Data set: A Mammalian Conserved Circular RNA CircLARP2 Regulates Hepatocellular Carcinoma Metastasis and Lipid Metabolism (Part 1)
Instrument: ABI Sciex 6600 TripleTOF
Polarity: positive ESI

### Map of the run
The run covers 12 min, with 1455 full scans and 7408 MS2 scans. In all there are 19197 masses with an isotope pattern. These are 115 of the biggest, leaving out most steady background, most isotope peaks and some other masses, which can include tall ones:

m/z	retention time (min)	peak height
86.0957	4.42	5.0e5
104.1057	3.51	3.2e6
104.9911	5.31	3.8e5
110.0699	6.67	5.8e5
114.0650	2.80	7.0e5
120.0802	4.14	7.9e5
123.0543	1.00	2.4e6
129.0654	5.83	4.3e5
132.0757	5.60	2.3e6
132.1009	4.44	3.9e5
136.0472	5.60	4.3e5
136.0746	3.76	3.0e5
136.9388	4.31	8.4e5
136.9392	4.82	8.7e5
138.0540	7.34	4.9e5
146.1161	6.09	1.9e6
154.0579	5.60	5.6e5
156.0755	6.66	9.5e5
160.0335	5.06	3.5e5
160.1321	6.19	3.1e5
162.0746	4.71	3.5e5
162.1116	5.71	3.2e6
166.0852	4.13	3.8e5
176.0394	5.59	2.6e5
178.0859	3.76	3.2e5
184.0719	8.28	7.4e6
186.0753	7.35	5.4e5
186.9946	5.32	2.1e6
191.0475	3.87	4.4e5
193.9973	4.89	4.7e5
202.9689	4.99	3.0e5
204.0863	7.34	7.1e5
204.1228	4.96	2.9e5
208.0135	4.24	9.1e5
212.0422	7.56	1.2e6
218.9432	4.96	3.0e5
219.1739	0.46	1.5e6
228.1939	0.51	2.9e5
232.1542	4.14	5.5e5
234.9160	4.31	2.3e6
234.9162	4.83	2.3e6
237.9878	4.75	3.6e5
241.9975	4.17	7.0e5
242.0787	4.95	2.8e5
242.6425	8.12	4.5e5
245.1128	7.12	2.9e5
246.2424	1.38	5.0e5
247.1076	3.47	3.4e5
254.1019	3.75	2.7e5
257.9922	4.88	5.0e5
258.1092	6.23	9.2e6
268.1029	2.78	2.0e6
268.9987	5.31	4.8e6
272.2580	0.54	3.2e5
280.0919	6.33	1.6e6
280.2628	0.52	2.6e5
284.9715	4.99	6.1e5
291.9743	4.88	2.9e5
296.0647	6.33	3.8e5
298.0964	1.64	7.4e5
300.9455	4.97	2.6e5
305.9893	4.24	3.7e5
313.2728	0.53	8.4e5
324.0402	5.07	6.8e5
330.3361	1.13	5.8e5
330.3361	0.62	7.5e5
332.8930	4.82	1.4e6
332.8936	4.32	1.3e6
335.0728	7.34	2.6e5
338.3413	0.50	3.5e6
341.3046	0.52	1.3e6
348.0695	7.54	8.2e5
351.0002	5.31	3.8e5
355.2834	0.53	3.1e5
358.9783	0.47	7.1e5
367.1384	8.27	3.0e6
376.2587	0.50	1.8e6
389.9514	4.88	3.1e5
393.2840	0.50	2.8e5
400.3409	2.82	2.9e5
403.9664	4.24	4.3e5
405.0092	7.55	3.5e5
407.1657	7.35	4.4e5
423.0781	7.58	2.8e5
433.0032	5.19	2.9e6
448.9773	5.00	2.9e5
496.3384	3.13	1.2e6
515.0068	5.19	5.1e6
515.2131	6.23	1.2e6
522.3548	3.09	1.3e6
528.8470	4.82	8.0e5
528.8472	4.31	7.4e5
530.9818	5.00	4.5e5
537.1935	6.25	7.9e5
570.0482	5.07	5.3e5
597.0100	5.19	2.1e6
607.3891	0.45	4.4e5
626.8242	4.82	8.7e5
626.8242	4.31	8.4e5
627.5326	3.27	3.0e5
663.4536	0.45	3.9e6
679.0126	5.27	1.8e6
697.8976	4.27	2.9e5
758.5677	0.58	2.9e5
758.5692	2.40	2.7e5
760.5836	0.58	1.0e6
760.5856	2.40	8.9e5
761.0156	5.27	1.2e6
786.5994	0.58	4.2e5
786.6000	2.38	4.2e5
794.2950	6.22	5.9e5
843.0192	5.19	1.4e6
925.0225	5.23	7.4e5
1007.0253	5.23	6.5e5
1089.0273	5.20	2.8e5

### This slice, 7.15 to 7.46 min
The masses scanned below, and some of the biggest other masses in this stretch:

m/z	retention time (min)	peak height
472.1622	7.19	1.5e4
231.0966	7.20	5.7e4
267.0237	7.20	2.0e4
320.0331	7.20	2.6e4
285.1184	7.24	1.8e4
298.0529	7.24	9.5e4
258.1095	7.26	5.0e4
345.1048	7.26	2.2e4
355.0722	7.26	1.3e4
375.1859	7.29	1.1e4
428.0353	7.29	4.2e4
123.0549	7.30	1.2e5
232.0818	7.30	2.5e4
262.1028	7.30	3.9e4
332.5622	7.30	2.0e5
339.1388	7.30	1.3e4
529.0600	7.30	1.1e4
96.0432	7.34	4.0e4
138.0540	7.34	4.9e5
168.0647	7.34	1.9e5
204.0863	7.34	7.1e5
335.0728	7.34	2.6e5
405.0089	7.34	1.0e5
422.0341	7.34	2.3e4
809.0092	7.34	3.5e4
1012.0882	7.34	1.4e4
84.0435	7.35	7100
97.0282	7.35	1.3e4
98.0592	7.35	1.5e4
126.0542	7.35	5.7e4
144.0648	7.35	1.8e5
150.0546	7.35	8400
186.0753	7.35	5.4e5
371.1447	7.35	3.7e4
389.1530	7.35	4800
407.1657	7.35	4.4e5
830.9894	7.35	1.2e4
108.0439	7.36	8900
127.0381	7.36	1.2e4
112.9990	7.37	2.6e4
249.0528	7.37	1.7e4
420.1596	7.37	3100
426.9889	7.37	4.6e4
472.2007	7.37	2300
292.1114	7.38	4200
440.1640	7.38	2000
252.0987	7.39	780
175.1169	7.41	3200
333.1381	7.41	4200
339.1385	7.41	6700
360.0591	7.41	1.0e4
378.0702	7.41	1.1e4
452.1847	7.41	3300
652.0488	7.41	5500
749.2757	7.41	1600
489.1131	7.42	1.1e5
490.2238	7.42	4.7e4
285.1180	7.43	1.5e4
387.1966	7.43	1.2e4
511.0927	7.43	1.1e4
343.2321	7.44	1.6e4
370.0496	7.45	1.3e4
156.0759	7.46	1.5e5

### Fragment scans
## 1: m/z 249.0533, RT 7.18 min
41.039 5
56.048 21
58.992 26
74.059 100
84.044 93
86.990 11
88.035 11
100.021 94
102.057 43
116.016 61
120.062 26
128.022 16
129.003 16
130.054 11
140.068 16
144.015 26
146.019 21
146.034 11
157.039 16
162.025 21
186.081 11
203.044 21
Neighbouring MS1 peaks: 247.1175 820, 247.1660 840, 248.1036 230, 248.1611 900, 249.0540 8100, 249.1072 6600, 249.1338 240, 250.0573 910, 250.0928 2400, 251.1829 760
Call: Fragments with one fitting formula: 84.044 C4H6NO+, 74.059 C3H8NO+, 41.039 C3H5+.

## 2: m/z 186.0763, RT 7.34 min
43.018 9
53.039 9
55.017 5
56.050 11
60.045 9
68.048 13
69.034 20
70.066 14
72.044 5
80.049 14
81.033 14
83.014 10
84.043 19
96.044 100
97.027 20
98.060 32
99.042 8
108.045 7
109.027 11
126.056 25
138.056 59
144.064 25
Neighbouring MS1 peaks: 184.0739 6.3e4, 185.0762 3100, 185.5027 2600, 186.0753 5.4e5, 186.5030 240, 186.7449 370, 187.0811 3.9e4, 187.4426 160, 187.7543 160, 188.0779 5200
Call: The ion is C8H12NO4+.

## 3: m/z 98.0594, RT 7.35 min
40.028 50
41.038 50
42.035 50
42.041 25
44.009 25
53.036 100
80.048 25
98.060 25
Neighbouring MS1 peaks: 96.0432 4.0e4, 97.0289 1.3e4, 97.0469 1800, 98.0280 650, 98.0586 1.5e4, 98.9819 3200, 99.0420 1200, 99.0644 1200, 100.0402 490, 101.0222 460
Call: Appears at about the same time as scan 2, which has this ion among its fragments, so it may be a piece formed before the scan. From this scan alone: Precursor loses H2O to 80.048. Ion formula probably C5H8NO+. May be an in-source fragment. Some main peaks are unassigned, so the spectrum may be mixed.

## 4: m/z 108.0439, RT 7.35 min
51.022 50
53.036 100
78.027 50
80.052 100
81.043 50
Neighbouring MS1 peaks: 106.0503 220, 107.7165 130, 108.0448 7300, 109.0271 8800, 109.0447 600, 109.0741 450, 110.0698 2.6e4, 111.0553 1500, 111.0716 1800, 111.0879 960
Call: The ion is C6H6NO+. This scan alone may not settle the call. Some main peaks are unassigned, so the spectrum may be mixed.

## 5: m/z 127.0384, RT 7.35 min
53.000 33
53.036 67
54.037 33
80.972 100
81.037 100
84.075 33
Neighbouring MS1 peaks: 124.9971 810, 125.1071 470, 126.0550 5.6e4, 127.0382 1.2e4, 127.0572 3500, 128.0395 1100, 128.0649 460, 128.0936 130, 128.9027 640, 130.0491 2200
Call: The ion is C6H7O3+. Some main peaks are unassigned, so the spectrum may be mixed.

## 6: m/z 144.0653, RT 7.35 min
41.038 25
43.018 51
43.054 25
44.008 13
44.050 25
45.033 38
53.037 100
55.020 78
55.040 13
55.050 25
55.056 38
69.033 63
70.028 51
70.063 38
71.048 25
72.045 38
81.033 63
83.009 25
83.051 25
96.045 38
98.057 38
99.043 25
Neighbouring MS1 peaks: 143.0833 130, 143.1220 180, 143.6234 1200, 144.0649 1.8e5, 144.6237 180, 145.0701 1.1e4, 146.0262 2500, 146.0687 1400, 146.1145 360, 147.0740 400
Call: Appears at about the same time as scan 2, whose fragments include this mass, so it may be a piece formed before the scan. From this scan alone: Precursor loses CH3NO to 99.043, C2H5NO2 to 69.033. Assigned product ions: 81.033 C5H5O+, 70.028 C3H4NO+, 69.033 C4H5O+, 53.037 C4H5+, 45.033 C2H5O+, 43.018 C2H3O+. Ion formula probably C6H10NO3+.

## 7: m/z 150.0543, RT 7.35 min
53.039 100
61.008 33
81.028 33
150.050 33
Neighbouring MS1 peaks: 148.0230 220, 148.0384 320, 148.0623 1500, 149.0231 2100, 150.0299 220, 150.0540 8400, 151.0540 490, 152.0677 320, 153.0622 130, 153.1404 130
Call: The ion is C8H8NO2+. This ion alone may not settle the call.

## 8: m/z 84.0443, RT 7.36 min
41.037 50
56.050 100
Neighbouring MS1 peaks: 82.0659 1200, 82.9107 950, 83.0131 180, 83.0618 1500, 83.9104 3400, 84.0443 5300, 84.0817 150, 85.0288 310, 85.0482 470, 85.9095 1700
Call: Precursor loses CO to 56.050. The ion is C4H6NO+.

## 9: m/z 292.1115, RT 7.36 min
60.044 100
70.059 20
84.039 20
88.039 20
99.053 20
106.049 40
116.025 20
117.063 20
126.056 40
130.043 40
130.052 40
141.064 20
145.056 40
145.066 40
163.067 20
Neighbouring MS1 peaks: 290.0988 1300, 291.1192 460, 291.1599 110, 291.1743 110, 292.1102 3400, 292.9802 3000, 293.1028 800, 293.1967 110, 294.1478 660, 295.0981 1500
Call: Precursor loses C5H7NO3 to 163.067. Fragments with one fitting formula: 106.049 C3H8NO3+, 88.039 C3H6NO2+, 60.044 C2H6NO+.

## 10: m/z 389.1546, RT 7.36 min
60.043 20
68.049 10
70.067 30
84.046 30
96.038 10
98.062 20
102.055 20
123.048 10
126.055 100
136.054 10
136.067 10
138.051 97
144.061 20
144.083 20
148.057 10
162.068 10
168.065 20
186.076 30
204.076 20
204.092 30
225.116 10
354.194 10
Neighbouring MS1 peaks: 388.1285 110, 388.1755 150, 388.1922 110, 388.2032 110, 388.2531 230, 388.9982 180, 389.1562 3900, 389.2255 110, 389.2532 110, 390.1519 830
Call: Precursor loses C8H13NO5 to 186.076. Ion formula probably C16H25N2O9+. This scan alone may not settle the call.

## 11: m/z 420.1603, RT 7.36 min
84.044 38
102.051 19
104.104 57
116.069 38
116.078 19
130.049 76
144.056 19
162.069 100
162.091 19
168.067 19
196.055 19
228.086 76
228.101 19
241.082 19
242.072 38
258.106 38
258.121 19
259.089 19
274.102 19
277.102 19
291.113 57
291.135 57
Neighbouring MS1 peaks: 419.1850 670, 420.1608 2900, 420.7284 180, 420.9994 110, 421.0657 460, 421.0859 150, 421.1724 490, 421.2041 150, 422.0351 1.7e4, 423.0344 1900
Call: Precursor loses C6H10O4 to 274.102, C6H10O5 to 258.106. Fragments with one fitting formula: 84.044 C4H6NO+.

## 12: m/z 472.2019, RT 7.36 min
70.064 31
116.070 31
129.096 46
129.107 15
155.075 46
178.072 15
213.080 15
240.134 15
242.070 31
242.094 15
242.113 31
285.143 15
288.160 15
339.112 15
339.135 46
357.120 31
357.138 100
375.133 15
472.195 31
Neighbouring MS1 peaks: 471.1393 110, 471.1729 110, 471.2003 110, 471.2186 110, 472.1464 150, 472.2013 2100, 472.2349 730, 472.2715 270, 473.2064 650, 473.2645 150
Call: Fragments with one fitting formula: 116.070 C5H10NO2+, 70.064 C4H8N+.

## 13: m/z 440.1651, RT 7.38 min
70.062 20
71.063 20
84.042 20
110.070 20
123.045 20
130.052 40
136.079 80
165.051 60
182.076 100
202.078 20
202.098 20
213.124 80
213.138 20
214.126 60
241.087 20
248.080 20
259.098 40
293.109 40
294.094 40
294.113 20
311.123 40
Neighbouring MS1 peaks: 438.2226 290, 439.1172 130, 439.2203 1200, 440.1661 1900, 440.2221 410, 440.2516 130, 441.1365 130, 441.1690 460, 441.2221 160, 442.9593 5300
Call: Precursor loses C5H7NO3 to 311.123. Ion formula probably C19H26N3O9+.
Structure candidates for C19H25N3O9 [M+H]+, most likely first: Glu-Glu-Tyr, NC(CCC(=O)O)C(=O)NC(CCC(=O)O)C(=O)NC(Cc1ccc(O)cc1)C(=O)O: 0.13; NC(CCC(=O)NC(CCC(=O)NC(Cc1ccc(O)cc1)C(=O)O)C(=O)O)C(=O)O (in silico): 0.08; Glu-Tyr-Glu, NC(CCC(=O)O)C(=O)NC(Cc1ccc(O)cc1)C(=O)NC(CCC(=O)O)C(=O)O: 0.06; NC(CCC(=O)NC(CCC(=O)O)C(=O)NC(Cc1ccc(O)cc1)C(=O)O)C(=O)O (in silico): 0.04; something else: 0.69

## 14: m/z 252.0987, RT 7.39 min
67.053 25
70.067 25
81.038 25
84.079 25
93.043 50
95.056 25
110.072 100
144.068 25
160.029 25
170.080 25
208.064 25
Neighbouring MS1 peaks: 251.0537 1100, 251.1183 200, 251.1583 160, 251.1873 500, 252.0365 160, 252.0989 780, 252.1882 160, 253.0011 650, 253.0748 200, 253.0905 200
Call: Ion formula probably C11H14N3O4+. May be an in-source fragment.

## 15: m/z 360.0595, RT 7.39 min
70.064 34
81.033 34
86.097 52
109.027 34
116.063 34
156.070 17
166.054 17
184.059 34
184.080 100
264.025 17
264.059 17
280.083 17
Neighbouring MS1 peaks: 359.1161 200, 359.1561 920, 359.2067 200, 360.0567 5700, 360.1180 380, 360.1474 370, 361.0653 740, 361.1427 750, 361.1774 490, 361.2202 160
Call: Fragments with one fitting formula: 86.097 C5H12N+, 70.064 C4H8N+. Candidate ion formulas, none certain: C12H15N3O8P+ 0.11.

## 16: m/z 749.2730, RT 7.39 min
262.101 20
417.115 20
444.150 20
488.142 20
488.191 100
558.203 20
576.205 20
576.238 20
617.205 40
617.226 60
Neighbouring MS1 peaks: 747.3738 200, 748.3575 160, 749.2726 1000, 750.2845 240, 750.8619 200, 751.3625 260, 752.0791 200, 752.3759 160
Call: Ion formula probably C28H49N2O21+. This scan alone may not settle the call.

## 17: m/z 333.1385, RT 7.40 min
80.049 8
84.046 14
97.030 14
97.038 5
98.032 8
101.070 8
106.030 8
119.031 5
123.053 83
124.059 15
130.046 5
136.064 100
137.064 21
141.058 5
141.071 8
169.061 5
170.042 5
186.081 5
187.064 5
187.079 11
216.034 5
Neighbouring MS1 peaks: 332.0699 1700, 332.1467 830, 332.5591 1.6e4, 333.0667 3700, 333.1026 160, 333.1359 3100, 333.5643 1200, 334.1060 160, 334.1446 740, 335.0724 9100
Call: Fragments with one fitting formula: 101.070 C4H9N2O+, 84.046 C4H6NO+, 80.049 C5H6N+. The spectrum may be mixed.

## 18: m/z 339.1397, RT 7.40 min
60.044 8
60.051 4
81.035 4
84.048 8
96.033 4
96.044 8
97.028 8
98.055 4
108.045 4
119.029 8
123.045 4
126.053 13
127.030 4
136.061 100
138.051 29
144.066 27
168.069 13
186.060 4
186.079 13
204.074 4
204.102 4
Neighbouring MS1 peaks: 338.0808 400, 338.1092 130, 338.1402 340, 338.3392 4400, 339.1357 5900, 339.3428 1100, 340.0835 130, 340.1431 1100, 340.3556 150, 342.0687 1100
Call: Precursor loses C8H13NO5 to 136.061. Fragments with one fitting formula: 60.044 C2H6NO+.

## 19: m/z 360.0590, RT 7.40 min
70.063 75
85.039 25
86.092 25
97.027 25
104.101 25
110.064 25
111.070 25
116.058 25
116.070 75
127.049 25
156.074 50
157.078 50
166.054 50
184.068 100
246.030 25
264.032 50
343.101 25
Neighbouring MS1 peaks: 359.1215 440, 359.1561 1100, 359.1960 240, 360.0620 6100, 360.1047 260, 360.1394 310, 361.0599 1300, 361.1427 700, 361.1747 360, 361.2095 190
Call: Fragments with one fitting formula: 116.070 C5H10NO2+, 85.039 C3H5N2O+.

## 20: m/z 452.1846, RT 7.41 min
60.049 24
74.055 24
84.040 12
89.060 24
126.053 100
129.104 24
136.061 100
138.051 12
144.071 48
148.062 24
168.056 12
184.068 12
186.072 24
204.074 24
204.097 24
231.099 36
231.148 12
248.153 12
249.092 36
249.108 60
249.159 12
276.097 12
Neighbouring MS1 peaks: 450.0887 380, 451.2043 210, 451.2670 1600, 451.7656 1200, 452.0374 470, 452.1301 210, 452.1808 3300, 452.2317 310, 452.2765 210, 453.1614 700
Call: Precursor loses C8H13NO5 to 249.108. Fragments with one fitting formula: 89.060 C4H9O2+.

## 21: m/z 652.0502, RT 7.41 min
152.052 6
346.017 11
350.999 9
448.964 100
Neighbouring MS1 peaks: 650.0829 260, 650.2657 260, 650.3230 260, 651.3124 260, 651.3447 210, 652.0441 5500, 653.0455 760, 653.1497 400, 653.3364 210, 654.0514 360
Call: Reads as inorganic or metal-containing ion.

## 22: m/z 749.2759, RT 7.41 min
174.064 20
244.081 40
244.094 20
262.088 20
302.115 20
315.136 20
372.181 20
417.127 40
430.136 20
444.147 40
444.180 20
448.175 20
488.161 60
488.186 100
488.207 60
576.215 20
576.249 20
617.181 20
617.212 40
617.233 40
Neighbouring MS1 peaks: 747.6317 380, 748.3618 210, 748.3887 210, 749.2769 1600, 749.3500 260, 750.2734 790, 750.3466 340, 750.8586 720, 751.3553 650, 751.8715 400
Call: Precursor loses C5H8O4 to 617.233. Tentatively beta-Galp-(1->4)-GlcpNAc-(1->6)-Galp-(1->4)-GlcpNAc, CC(=O)NC1C(O)OC(CO)C(OC2OC(COC3OC(CO)C(OC4OC(CO)C(O)C(O)C4O)C(O)C3NC(C)=O)C(O)C(O)C2O)C1O or a related isomer (C28H48N2O21, [M+H]+). This scan alone may not settle the call.

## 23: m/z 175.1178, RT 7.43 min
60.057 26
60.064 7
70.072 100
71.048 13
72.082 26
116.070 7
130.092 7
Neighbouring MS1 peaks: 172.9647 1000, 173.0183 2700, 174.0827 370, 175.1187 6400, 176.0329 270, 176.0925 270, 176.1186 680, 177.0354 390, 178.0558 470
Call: The ion is C6H15N4O2+. This scan alone may not settle the call. Some main peaks are unassigned, so the spectrum may be mixed.

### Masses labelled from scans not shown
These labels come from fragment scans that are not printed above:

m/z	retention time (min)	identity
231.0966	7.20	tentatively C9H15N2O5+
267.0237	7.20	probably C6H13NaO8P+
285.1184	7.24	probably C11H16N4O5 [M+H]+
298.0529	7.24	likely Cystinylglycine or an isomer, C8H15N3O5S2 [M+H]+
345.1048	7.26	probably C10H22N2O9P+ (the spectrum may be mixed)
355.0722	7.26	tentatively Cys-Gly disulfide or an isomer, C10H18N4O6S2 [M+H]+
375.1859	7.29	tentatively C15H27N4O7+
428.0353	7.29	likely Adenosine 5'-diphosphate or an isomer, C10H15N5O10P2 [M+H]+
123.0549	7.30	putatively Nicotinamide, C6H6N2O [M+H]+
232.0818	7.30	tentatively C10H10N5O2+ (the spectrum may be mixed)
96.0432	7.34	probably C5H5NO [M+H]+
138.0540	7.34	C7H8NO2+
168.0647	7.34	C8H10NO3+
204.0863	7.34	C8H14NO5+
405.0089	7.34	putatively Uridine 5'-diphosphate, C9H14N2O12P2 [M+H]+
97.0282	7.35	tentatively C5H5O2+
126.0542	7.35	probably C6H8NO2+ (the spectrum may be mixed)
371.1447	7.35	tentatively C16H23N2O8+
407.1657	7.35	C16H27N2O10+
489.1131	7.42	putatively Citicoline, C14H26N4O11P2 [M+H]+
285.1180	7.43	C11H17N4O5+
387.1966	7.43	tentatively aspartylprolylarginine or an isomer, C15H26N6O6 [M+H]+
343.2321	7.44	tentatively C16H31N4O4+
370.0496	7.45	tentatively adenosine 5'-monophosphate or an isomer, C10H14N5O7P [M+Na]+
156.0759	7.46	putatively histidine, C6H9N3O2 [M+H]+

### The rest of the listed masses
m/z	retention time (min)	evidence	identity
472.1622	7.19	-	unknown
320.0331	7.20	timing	probably [M+Na]+ of the molecule that gives 298.0529 (likely Cystinylglycine or an isomer)
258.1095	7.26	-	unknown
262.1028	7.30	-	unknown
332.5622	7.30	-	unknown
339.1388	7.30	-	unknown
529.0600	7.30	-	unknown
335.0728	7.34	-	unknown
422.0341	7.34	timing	probably [M+NH4]+ of the molecule that gives 405.0089 (putatively Uridine 5'-diphosphate)
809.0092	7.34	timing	probably [2M+H]+ of the molecule that gives 405.0089 (putatively Uridine 5'-diphosphate)
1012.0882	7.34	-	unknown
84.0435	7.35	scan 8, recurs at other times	C4H6NO+ (perhaps background, or a peak's tail)
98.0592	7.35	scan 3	tentatively C5H8NO+ (the spectrum may be mixed)
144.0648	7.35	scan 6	tentatively C6H10NO3+
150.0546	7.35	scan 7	probably C8H8NO2+
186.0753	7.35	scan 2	C8H12NO4+
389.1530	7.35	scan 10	tentatively C16H25N2O9+
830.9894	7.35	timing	probably [2M+Na]+ of the molecule that gives 405.0089 (putatively Uridine 5'-diphosphate)
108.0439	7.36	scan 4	probably C6H6NO+ (the spectrum may be mixed)
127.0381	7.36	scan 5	probably C6H7O3+ (the spectrum may be mixed)
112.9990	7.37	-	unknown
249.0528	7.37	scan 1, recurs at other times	unknown (perhaps background, or a peak's tail)
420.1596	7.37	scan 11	unknown
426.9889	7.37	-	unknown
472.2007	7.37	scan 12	unknown
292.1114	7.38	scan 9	unknown
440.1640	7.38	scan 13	tentatively C19H26N3O9+
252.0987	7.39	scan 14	tentatively C11H14N3O4+
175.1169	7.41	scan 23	probably C6H15N4O2+ (the spectrum may be mixed)
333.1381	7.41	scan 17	unknown
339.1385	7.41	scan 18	unknown
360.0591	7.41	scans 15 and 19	unknown
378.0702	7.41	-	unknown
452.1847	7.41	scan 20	unknown
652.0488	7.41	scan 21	probably an inorganic or metal-containing ion
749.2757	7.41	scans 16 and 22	tentatively beta-Galp-(1->4)-GlcpNAc-(1->6)-Galp-(1->4)-GlcpNAc or an isomer, C28H48N2O21 [M+H]+
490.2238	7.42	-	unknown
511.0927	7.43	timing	probably [M+Na]+ of the molecule that gives 489.1131 (putatively Citicoline)

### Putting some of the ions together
- At 7.24 min, 2 masses probably come from one molecule, likely Cystinylglycine or an isomer (C8H15N3O5S2): 298.0529 [M+H]+ and 320.0331 [M+Na]+.
- At 7.34 min, 4 masses probably come from one molecule, putatively Uridine 5'-diphosphate (C9H14N2O12P2): 405.0089 [M+H]+, 422.0341 [M+NH4]+, 809.0092 [2M+H]+ and 830.9894 [2M+Na]+.
- At 7.42 min, 2 masses probably come from one molecule, putatively Citicoline (C14H26N4O11P2): 489.1131 [M+H]+ and 511.0927 [M+Na]+.